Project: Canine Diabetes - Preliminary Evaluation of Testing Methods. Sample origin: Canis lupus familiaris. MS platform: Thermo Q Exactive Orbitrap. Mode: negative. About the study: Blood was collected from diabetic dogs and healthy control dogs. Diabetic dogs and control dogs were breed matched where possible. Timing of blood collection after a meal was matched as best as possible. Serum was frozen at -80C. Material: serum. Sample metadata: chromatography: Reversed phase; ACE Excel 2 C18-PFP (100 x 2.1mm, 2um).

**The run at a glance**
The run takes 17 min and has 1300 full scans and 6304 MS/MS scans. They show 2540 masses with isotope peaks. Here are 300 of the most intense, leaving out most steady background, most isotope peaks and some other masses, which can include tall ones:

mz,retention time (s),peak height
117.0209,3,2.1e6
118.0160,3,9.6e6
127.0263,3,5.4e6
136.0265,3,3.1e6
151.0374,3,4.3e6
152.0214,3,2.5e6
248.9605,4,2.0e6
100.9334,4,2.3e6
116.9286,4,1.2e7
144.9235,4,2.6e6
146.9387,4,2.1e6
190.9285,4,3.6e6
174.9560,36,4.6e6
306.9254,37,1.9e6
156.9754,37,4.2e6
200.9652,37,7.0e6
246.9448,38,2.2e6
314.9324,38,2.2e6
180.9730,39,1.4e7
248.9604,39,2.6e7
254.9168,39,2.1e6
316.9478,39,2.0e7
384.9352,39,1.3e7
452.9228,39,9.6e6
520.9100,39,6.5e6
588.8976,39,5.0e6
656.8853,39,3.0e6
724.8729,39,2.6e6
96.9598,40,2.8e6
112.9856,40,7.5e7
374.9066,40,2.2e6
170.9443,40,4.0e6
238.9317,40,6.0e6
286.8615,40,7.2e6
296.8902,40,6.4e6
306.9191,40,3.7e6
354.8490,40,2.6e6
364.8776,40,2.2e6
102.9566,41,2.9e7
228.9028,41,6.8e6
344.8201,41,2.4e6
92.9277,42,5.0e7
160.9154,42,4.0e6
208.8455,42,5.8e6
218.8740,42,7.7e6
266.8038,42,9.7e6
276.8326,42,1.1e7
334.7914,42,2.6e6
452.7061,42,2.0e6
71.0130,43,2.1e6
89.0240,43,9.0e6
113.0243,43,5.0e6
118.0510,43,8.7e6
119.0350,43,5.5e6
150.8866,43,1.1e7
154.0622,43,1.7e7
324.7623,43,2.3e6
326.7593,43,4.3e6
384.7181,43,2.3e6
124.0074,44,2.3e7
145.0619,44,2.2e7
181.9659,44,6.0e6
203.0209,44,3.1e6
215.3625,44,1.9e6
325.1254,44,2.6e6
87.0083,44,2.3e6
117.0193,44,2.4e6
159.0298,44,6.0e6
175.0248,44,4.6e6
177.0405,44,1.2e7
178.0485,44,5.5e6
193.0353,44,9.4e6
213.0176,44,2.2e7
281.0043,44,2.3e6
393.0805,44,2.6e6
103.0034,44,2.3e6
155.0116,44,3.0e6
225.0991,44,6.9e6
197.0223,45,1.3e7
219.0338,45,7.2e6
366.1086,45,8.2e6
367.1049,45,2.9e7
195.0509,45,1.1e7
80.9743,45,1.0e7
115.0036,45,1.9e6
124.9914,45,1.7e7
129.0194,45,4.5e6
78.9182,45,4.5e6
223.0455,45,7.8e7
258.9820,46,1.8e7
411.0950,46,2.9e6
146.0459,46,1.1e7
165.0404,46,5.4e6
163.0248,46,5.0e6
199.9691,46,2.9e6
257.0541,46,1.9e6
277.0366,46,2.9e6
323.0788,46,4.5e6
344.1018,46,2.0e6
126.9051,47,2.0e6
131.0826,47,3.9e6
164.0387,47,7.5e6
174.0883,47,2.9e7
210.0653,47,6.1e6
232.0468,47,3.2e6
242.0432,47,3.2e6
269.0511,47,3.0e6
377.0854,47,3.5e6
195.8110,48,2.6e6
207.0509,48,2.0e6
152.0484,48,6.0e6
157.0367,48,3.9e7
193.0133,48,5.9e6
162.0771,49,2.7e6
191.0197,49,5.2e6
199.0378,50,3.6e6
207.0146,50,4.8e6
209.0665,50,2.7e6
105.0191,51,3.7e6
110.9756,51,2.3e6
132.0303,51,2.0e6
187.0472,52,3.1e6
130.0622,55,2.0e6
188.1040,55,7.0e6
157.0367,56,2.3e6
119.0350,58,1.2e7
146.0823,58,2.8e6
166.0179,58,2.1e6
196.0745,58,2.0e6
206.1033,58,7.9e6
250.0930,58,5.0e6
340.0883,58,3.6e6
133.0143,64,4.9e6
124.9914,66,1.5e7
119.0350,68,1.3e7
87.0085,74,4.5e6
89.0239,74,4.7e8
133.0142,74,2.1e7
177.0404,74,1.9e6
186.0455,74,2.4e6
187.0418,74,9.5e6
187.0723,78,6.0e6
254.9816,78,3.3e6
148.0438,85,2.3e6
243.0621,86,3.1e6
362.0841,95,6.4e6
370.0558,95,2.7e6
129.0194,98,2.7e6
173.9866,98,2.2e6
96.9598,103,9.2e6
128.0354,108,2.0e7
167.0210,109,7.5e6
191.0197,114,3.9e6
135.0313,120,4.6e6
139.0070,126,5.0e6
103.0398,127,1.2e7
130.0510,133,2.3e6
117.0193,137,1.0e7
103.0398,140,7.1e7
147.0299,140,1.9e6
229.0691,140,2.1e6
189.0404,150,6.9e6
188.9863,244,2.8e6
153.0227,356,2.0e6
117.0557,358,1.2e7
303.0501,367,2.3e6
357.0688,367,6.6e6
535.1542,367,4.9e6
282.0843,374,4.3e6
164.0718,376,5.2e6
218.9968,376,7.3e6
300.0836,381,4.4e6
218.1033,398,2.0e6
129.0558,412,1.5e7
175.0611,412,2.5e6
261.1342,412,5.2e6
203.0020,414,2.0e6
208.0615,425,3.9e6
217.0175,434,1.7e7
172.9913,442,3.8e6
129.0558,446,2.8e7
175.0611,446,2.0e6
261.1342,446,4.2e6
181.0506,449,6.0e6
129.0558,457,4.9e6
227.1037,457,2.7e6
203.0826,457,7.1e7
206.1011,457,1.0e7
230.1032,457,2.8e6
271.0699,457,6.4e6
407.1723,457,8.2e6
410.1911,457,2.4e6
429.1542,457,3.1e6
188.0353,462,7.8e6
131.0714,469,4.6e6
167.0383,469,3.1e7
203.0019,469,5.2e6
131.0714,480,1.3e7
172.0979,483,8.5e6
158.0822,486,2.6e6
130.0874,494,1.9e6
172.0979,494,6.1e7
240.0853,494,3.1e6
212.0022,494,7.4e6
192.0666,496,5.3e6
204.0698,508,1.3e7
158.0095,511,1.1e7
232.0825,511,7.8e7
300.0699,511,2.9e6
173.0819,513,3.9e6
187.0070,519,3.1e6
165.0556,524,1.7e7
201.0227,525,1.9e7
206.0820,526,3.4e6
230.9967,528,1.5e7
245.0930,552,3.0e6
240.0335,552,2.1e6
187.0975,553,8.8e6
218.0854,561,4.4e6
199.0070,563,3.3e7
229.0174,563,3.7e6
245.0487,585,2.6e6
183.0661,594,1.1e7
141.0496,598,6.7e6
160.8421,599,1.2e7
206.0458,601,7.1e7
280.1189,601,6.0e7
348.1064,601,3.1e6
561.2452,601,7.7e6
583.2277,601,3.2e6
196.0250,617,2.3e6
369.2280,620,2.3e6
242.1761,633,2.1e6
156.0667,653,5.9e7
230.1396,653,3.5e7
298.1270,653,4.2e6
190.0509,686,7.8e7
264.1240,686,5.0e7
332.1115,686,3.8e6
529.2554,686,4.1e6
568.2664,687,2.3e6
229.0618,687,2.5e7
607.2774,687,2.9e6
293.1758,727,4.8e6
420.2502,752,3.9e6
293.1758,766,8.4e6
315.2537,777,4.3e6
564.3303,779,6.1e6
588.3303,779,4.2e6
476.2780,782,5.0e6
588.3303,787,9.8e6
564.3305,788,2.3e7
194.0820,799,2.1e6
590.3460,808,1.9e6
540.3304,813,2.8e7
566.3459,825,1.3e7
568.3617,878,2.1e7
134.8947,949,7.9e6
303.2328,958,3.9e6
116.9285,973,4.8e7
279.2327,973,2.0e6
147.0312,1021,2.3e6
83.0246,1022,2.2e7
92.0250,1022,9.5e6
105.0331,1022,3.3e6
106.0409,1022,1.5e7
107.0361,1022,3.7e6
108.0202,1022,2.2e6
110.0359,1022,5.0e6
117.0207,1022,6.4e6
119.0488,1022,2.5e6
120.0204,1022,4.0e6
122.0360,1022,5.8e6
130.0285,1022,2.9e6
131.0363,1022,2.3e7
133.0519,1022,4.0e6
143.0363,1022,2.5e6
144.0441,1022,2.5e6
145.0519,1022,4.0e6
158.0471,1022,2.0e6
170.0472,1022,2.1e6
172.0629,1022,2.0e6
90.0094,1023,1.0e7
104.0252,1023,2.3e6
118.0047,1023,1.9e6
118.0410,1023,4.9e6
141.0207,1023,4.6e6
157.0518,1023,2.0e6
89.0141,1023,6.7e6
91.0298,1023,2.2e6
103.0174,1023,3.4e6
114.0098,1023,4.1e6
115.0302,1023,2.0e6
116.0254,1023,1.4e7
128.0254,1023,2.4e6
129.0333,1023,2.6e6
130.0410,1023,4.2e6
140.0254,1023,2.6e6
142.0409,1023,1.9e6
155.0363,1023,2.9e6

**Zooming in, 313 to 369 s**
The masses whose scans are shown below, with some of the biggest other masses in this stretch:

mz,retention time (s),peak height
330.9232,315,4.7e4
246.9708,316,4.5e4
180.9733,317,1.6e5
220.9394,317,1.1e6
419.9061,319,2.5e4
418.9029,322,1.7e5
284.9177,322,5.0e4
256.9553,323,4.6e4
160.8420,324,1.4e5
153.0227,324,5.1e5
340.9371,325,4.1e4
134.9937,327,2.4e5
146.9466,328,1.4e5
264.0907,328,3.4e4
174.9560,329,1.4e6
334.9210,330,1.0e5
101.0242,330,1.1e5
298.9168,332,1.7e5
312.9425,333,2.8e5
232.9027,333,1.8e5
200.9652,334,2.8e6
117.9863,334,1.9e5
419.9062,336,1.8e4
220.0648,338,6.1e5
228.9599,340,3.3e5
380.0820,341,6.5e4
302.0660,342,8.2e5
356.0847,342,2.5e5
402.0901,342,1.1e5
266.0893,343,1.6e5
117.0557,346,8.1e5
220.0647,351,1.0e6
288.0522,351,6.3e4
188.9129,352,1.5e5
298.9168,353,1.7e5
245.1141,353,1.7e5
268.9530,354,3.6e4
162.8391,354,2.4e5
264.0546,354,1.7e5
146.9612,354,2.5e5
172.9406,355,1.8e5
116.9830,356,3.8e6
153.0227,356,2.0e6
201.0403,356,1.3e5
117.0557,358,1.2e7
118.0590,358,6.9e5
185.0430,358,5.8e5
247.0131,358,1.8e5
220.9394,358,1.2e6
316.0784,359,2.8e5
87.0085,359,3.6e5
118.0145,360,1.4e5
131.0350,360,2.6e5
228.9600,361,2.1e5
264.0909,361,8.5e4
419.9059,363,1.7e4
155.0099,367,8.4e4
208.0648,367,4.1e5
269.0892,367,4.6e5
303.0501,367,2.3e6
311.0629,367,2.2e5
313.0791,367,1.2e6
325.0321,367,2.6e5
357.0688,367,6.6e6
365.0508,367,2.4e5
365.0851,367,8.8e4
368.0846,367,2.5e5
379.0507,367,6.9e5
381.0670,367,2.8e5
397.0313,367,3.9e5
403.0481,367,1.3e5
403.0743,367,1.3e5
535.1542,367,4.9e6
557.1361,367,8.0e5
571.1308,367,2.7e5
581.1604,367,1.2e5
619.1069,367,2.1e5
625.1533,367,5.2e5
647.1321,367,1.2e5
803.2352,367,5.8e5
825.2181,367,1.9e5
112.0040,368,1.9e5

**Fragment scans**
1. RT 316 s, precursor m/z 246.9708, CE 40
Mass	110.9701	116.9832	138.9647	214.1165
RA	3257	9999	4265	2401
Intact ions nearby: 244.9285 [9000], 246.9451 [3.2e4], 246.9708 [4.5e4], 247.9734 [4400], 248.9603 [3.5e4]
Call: Likely inorganic or metal-containing ion.

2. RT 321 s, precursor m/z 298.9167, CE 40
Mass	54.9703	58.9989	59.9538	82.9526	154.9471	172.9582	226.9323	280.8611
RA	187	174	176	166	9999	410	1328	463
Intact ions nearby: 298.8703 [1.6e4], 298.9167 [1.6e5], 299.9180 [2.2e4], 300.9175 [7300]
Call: Likely inorganic or metal-containing ion.

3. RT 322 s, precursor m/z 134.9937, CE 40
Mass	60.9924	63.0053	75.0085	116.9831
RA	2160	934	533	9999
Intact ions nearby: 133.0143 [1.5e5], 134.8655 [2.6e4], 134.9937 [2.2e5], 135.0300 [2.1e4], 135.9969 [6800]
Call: Tentative composition C3H3O6-.
Assigned peaks: 60.9924 CHO3- (loss of C2H2O3) | 116.9831 C3HO5- (loss of H2O)

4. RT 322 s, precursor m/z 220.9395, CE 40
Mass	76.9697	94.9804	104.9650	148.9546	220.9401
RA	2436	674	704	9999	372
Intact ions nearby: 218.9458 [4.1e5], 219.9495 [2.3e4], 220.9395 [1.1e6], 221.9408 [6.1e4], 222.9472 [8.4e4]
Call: Likely inorganic or metal-containing ion.

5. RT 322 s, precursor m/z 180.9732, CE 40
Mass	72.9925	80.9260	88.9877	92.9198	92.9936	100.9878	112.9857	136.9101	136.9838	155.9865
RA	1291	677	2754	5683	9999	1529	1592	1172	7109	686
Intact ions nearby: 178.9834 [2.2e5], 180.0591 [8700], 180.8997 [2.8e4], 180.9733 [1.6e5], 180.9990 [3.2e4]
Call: Likely inorganic or metal-containing ion.

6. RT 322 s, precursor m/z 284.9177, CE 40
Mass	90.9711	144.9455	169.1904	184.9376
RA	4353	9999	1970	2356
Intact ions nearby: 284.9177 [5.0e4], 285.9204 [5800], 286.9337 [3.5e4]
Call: Likely inorganic or metal-containing ion.

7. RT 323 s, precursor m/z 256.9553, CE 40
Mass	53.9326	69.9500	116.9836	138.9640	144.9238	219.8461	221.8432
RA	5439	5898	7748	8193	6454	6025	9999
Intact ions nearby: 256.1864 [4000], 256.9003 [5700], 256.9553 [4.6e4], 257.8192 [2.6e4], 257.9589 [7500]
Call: Likely inorganic or metal-containing ion.

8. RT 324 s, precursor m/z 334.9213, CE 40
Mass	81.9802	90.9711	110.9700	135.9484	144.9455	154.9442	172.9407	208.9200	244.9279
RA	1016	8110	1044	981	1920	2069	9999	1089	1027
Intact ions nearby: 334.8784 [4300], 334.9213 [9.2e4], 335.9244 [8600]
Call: Likely inorganic or metal-containing ion.

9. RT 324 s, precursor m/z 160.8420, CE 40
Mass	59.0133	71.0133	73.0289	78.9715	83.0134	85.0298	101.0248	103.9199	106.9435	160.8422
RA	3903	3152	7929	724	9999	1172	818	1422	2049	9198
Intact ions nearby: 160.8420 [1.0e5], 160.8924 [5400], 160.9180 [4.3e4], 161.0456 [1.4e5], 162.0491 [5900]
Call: No formula scored well. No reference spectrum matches. The spectrum may be mixed.

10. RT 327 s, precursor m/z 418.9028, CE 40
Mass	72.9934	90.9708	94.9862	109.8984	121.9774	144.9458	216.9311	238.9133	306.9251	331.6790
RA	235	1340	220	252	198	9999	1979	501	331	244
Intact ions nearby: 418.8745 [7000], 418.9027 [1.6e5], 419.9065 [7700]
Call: Likely inorganic or metal-containing ion.

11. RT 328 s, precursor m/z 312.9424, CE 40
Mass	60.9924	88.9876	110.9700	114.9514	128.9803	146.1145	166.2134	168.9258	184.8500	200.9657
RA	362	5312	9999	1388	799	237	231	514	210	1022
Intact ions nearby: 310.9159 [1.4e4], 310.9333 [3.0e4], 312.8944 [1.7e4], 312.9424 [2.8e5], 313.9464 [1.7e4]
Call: Likely inorganic or metal-containing ion.

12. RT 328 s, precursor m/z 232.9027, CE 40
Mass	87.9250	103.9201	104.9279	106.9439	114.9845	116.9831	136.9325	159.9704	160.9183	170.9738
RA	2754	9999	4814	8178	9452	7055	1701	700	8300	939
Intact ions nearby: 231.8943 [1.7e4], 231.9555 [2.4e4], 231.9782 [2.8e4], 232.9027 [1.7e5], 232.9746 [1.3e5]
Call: Likely inorganic or metal-containing ion.

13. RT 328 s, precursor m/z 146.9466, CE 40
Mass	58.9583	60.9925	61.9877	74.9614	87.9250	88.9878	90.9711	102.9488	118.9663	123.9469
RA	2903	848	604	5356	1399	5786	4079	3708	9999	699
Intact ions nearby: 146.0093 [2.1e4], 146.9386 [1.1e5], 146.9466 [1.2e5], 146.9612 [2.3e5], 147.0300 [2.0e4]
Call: Likely inorganic or metal-containing ion. The spectrum may be mixed.

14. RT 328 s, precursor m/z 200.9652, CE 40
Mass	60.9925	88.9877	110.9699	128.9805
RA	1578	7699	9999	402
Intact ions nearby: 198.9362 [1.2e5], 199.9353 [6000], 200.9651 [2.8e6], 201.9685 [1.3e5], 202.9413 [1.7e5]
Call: Likely inorganic or metal-containing ion.

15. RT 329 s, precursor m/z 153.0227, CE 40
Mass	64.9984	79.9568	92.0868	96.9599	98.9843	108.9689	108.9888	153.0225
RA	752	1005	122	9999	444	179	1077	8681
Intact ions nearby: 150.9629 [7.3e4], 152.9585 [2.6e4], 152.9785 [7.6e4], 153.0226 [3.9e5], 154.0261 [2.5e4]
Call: C4H9O4S-; most likely C4H10O4S as [M-H]-. No structure assigned. Class: Organic sulfuric acids and derivatives.
Ranked candidates for C4H10O4S [M-H]-: Butyl hydrogen sulfate, CCCCOS(=O)(=O)O 29% | 2-methylpropyl hydrogen sulfate, CC(C)COS(=O)(=O)O 5% | not listed 66%
Assigned peaks: 96.9599 HO4S- (loss of C4H8) | 153.0225 precursor

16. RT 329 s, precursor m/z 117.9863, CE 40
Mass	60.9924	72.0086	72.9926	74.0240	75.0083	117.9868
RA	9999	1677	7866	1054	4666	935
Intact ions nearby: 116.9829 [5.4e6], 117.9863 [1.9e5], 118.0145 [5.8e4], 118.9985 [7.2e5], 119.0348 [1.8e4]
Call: C3HO5-; most likely C3H2O5 as [M-H]-. No structure assigned. Class: Carboxylic acids and derivatives. What was isolated is the M+1 isotope of that ion.

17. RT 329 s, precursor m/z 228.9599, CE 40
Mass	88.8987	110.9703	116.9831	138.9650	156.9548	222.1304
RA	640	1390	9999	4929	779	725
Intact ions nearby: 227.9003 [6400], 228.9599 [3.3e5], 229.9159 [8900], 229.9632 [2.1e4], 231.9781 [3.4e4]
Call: Likely inorganic or metal-containing ion.

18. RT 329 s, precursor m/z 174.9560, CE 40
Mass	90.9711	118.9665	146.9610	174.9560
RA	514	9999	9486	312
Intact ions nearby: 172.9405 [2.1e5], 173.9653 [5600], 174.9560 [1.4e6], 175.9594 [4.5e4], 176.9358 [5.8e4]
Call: Probably not a sample metabolite as such: calcium adduct ion, CaC3H3O6-.

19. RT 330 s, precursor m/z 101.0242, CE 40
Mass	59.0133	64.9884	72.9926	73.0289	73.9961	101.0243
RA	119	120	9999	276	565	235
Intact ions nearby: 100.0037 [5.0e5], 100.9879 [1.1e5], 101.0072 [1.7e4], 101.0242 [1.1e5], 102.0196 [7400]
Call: Tentative composition C4H5O3-. The spectrum may be mixed.
Assigned peaks: 72.9926 C2HO3- (loss of C2H4) | 101.0243 precursor

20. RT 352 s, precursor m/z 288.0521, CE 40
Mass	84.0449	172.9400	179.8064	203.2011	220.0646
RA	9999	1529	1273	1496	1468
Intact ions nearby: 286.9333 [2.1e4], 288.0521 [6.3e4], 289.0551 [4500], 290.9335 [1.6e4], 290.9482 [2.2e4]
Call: C9H15NNaO6S-; most likely C8H15NO4S as [M-H+HCOONa]-. No structure assigned. Class: Carboxylic acids and derivatives. Another ion of the same compound would help confirm this.
Assigned peaks: 84.0449 C4H6NO- | 220.0646 C8H14NO4S- (loss of CHNaO2)

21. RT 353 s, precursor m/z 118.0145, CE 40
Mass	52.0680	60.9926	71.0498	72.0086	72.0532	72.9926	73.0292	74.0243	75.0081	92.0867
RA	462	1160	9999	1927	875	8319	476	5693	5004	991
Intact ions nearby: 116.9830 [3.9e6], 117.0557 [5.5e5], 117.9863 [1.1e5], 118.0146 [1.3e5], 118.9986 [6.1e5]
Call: The ion is C3H4NO4-. The spectrum may be mixed.
Assigned peaks: 60.9926 CHO3- (loss of C2H3NO) | 72.0086 C2H2NO2- (loss of CH2O2) | 72.9926 C2HO3- (loss of CH3NO) | 74.0243 C2H4NO2- (loss of CO2) | 75.0081 C2H3O3- (loss of HNCO)

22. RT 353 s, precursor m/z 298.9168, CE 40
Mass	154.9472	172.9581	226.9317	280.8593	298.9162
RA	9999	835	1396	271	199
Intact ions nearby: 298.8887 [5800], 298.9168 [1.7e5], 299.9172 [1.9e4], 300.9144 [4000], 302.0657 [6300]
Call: Likely inorganic or metal-containing ion.

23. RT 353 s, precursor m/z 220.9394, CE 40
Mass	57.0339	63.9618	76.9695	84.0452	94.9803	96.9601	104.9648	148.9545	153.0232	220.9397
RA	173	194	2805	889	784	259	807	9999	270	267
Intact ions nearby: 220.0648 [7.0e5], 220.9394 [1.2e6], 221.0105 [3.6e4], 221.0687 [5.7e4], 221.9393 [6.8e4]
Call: Likely inorganic or metal-containing ion.

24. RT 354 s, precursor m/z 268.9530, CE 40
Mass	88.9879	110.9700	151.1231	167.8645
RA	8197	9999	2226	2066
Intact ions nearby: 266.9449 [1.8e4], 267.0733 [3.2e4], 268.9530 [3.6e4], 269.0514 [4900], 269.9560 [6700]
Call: Likely inorganic or metal-containing ion.

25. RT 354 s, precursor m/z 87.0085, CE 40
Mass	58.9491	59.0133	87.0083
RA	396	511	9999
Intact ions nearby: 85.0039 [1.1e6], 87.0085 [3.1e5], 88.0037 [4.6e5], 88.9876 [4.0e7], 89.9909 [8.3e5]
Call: The ion is C3H3O3-. May be an in-source fragment.
Assigned peaks: 59.0133 C2H3O2- (loss of CO) | 87.0083 precursor

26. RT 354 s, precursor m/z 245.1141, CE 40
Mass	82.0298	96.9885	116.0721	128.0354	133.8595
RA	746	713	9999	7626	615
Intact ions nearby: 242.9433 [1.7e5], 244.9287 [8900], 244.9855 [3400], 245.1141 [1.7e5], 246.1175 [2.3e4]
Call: The ion is C10H17N2O5-. Class: Carboxylic acids and derivatives.
Assigned peaks: 82.0298 C4H4NO- | 116.0721 C5H10NO2- | 128.0354 C5H6NO3-

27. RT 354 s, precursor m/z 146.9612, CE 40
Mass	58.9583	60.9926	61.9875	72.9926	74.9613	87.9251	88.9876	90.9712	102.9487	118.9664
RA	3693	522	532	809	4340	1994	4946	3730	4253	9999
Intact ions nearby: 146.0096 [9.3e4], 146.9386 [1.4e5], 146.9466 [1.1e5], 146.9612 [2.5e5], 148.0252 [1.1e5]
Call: Likely inorganic or metal-containing ion. The spectrum may be mixed.

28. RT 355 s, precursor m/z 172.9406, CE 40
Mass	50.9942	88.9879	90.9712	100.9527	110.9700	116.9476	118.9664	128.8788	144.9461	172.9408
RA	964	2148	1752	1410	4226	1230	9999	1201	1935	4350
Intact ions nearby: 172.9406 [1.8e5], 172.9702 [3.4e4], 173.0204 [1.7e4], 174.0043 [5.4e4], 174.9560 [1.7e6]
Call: Likely inorganic or metal-containing ion.

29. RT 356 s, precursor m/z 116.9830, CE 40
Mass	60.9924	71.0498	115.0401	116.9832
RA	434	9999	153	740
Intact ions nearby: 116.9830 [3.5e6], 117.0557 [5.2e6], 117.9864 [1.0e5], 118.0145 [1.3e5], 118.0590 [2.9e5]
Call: The ion is C3HO5-. A better scan would help confirm this. Much of the strong signal is not assigned to this ion. The spectrum may be mixed.

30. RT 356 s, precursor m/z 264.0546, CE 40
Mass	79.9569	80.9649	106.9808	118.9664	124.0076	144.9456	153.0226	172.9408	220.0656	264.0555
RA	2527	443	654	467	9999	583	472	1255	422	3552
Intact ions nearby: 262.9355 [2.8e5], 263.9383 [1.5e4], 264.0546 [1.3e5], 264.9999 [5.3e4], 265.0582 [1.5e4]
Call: C9H14NO6S-; most likely C9H15NO6S as [M-H]-. No structure assigned. Class: Fatty Acyls.
Assigned peaks: 80.9649 HO3S- | 106.9808 C2H3O3S- | 124.0076 C2H6NO3S- | 153.0226 C4H9O4S- | 220.0656 C8H14NO4S- (loss of CO2) | 264.0555 precursor

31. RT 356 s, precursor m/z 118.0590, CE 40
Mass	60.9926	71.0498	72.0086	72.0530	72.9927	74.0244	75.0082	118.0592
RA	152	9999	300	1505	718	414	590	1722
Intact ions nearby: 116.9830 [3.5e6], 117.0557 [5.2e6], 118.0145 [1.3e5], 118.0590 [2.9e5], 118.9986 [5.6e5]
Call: The ion is C5H9O3-. What was isolated is the M+1 isotope of that ion.

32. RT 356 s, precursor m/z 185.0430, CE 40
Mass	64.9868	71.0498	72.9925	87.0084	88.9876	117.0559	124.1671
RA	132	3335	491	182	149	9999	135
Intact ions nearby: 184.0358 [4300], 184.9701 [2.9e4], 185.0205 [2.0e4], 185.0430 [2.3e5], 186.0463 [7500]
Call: C6H10NaO5-; most likely C5H10O3 as [M-H+HCOONa]-. No structure assigned. Another ion of the same compound would help confirm this.
Assigned peaks: 71.0498 C4H7O- | 72.9925 C2HO3- | 117.0559 C5H9O3- (loss of CHNaO2)

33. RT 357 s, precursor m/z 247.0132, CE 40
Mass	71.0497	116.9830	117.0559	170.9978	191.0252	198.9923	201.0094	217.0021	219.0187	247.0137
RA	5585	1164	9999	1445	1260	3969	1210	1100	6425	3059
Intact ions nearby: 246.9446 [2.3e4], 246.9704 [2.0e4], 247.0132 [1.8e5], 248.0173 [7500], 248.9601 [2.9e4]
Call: Neutral losses: CO to 219.0187, CH2O to 217.0021. No formula scored well. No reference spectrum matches.

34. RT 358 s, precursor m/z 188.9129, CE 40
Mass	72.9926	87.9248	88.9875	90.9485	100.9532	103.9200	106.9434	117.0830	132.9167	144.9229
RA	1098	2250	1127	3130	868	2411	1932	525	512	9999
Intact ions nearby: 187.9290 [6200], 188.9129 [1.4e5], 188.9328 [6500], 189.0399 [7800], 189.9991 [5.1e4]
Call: Likely inorganic or metal-containing ion.

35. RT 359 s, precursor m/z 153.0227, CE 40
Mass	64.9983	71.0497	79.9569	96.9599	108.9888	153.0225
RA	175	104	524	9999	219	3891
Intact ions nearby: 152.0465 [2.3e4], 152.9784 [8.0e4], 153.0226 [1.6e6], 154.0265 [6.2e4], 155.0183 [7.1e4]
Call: C4H9O4S-; most likely C4H10O4S as [M-H]-. No structure assigned. Class: Organic sulfuric acids and derivatives.
Ranked candidates for C4H10O4S [M-H]-: Butyl hydrogen sulfate, CCCCOS(=O)(=O)O 29% | 2-methylpropyl hydrogen sulfate, CC(C)COS(=O)(=O)O 5% | not listed 66%
Assigned peaks: 96.9599 HO4S- (loss of C4H8) | 153.0225 precursor

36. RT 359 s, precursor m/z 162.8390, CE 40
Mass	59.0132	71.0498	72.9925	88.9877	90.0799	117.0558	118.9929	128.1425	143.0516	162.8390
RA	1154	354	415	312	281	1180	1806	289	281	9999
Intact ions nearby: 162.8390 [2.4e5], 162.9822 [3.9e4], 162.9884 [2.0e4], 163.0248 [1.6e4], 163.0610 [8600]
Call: No formula scored well. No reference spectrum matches.

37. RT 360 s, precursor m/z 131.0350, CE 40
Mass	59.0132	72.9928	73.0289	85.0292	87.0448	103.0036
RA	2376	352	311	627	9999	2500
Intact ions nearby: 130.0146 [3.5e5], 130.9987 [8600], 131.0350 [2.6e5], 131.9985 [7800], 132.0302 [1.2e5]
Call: The ion is C5H7O4-.
Assigned peaks: 59.0132 C2H3O2- (loss of C3H4O2) | 85.0292 C4H5O2- (loss of CH2O2) | 87.0448 C4H7O2- (loss of CO2) | 103.0036 C3H3O4- (loss of C2H4)

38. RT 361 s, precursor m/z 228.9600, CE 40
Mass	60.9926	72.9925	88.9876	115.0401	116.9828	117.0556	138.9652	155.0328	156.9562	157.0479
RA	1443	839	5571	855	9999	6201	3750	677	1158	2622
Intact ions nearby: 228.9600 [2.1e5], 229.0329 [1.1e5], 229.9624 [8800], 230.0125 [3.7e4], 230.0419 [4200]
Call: Likely inorganic or metal-containing ion. A better scan would help confirm this.

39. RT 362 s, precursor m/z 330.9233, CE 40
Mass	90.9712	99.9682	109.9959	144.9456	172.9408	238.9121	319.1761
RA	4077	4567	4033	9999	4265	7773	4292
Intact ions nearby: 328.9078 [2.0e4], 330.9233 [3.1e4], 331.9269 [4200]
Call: Likely inorganic or metal-containing ion.

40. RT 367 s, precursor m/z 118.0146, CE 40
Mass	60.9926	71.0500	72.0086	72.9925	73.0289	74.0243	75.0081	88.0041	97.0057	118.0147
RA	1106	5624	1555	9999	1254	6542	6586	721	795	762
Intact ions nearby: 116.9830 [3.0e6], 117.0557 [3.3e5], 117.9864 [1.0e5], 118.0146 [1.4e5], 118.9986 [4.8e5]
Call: The ion is C3H4NO4-.
Assigned peaks: 60.9926 CHO3- (loss of C2H3NO) | 72.0086 C2H2NO2- (loss of CH2O2) | 72.9925 C2HO3- (loss of CH3NO) | 74.0243 C2H4NO2- (loss of CO2) | 75.0081 C2H3O3- (loss of HNCO) | 88.0041 C2H2NO3- (loss of CH2O) | 118.0147 precursor

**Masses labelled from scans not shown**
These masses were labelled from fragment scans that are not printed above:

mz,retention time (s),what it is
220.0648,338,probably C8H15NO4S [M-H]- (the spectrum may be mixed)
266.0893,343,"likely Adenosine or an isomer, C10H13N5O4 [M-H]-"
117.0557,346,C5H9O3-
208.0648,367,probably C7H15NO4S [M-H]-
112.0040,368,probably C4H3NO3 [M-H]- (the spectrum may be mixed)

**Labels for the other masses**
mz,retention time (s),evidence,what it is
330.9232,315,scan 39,probably an inorganic or metal-containing ion
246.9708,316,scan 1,probably an inorganic or metal-containing ion
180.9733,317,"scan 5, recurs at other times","probably an inorganic or metal-containing ion (perhaps background, or a peak's tail)"
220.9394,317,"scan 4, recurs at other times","probably an inorganic or metal-containing ion (perhaps background, or a peak's tail)"
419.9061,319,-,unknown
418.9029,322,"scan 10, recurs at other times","probably an inorganic or metal-containing ion (perhaps background, or a peak's tail)"
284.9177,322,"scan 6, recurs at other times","probably an inorganic or metal-containing ion (perhaps background, or a peak's tail)"
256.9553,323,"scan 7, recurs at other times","probably an inorganic or metal-containing ion (perhaps background, or a peak's tail)"
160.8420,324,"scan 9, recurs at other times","unknown (perhaps background, or a peak's tail)"
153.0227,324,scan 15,probably C4H10O4S [M-H]-
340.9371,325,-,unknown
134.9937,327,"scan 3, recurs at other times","tentatively C3H3O6- (perhaps background, or a peak's tail)"
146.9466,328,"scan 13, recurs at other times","probably an inorganic or metal-containing ion (perhaps background, or a peak's tail)"
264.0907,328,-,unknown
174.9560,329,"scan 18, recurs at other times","probably a calcium adduct ion (perhaps background, or a peak's tail)"
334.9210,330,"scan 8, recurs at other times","probably an inorganic or metal-containing ion (perhaps background, or a peak's tail)"
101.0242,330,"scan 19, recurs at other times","tentatively C4H5O3- (the spectrum may be mixed) (perhaps background, or a peak's tail)"
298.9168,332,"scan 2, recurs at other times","probably an inorganic or metal-containing ion (perhaps background, or a peak's tail)"
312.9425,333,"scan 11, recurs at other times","probably an inorganic or metal-containing ion (perhaps background, or a peak's tail)"
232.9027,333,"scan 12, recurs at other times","probably an inorganic or metal-containing ion (perhaps background, or a peak's tail)"
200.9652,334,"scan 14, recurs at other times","probably an inorganic or metal-containing ion (perhaps background, or a peak's tail)"
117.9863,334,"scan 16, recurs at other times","perhaps an isotope peak of C3HO5- (perhaps background, or a peak's tail)"
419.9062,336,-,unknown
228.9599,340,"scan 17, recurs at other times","probably an inorganic or metal-containing ion (perhaps background, or a peak's tail)"
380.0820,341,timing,probably [M+CF3COO]- of the molecule that gives 266.0893 (likely Adenosine or an isomer)
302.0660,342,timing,probably [M+Cl]- of the molecule that gives 266.0893 (likely Adenosine or an isomer)
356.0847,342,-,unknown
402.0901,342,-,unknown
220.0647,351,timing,probably [M-H]- of the molecule that gives 288.0522 (C8H15NO4S)
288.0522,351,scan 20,probably C8H15NO4S [M-H+HCOONa]-
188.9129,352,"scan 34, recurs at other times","probably an inorganic or metal-containing ion (perhaps background, or a peak's tail)"
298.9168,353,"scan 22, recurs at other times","probably an inorganic or metal-containing ion (perhaps background, or a peak's tail)"
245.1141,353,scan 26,C10H17N2O5-
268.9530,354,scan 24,probably an inorganic or metal-containing ion
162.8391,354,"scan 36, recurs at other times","unknown (perhaps background, or a peak's tail)"
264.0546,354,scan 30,probably C9H15NO6S [M-H]-
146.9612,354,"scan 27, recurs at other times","probably an inorganic or metal-containing ion (perhaps background, or a peak's tail)"
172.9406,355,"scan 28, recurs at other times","probably an inorganic or metal-containing ion (perhaps background, or a peak's tail)"
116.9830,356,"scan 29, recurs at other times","probably C3HO5- (the spectrum may be mixed) (perhaps background, or a peak's tail)"
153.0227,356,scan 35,probably C4H10O4S [M-H]-
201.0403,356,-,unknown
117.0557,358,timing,probably [M-H]- of the molecule that gives 185.0430 (C5H10O3)
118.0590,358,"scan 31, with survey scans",probably an isotope peak of 117.0557
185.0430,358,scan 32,probably C5H10O3 [M-H+HCOONa]-
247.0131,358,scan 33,unknown
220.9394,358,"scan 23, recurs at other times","probably an inorganic or metal-containing ion (perhaps background, or a peak's tail)"
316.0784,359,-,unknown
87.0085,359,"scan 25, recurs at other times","probably C3H3O3- (perhaps background, or a peak's tail)"
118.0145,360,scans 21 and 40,C3H4NO4- (the spectrum may be mixed)
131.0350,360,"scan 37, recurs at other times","C5H7O4- (perhaps background, or a peak's tail)"
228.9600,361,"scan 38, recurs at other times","probably an inorganic or metal-containing ion (perhaps background, or a peak's tail)"
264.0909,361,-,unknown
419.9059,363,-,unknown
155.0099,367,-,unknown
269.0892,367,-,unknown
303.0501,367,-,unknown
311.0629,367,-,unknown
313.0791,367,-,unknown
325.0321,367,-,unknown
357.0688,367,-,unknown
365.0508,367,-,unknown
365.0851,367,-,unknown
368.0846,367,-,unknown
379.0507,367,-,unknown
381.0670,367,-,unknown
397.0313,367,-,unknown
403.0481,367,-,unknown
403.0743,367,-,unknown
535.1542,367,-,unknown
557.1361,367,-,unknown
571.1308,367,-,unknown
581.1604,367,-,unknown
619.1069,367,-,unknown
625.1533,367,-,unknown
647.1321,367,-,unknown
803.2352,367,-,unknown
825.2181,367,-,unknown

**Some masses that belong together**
- At 343 s, 3 masses probably come from one molecule, likely Adenosine or an isomer (C10H13N5O4): 266.0893 [M-H]-, 302.0660 [M+Cl]- and 380.0820 [M+CF3COO]-.
- At 351 s, 2 masses probably come from one molecule, C8H15NO4S: 288.0522 [M-H+HCOONa]- and 220.0647 [M-H]-.
- At 358 s, 2 masses probably come from one molecule, C5H10O3: 185.0430 [M-H+HCOONa]- and 117.0557 [M-H]-.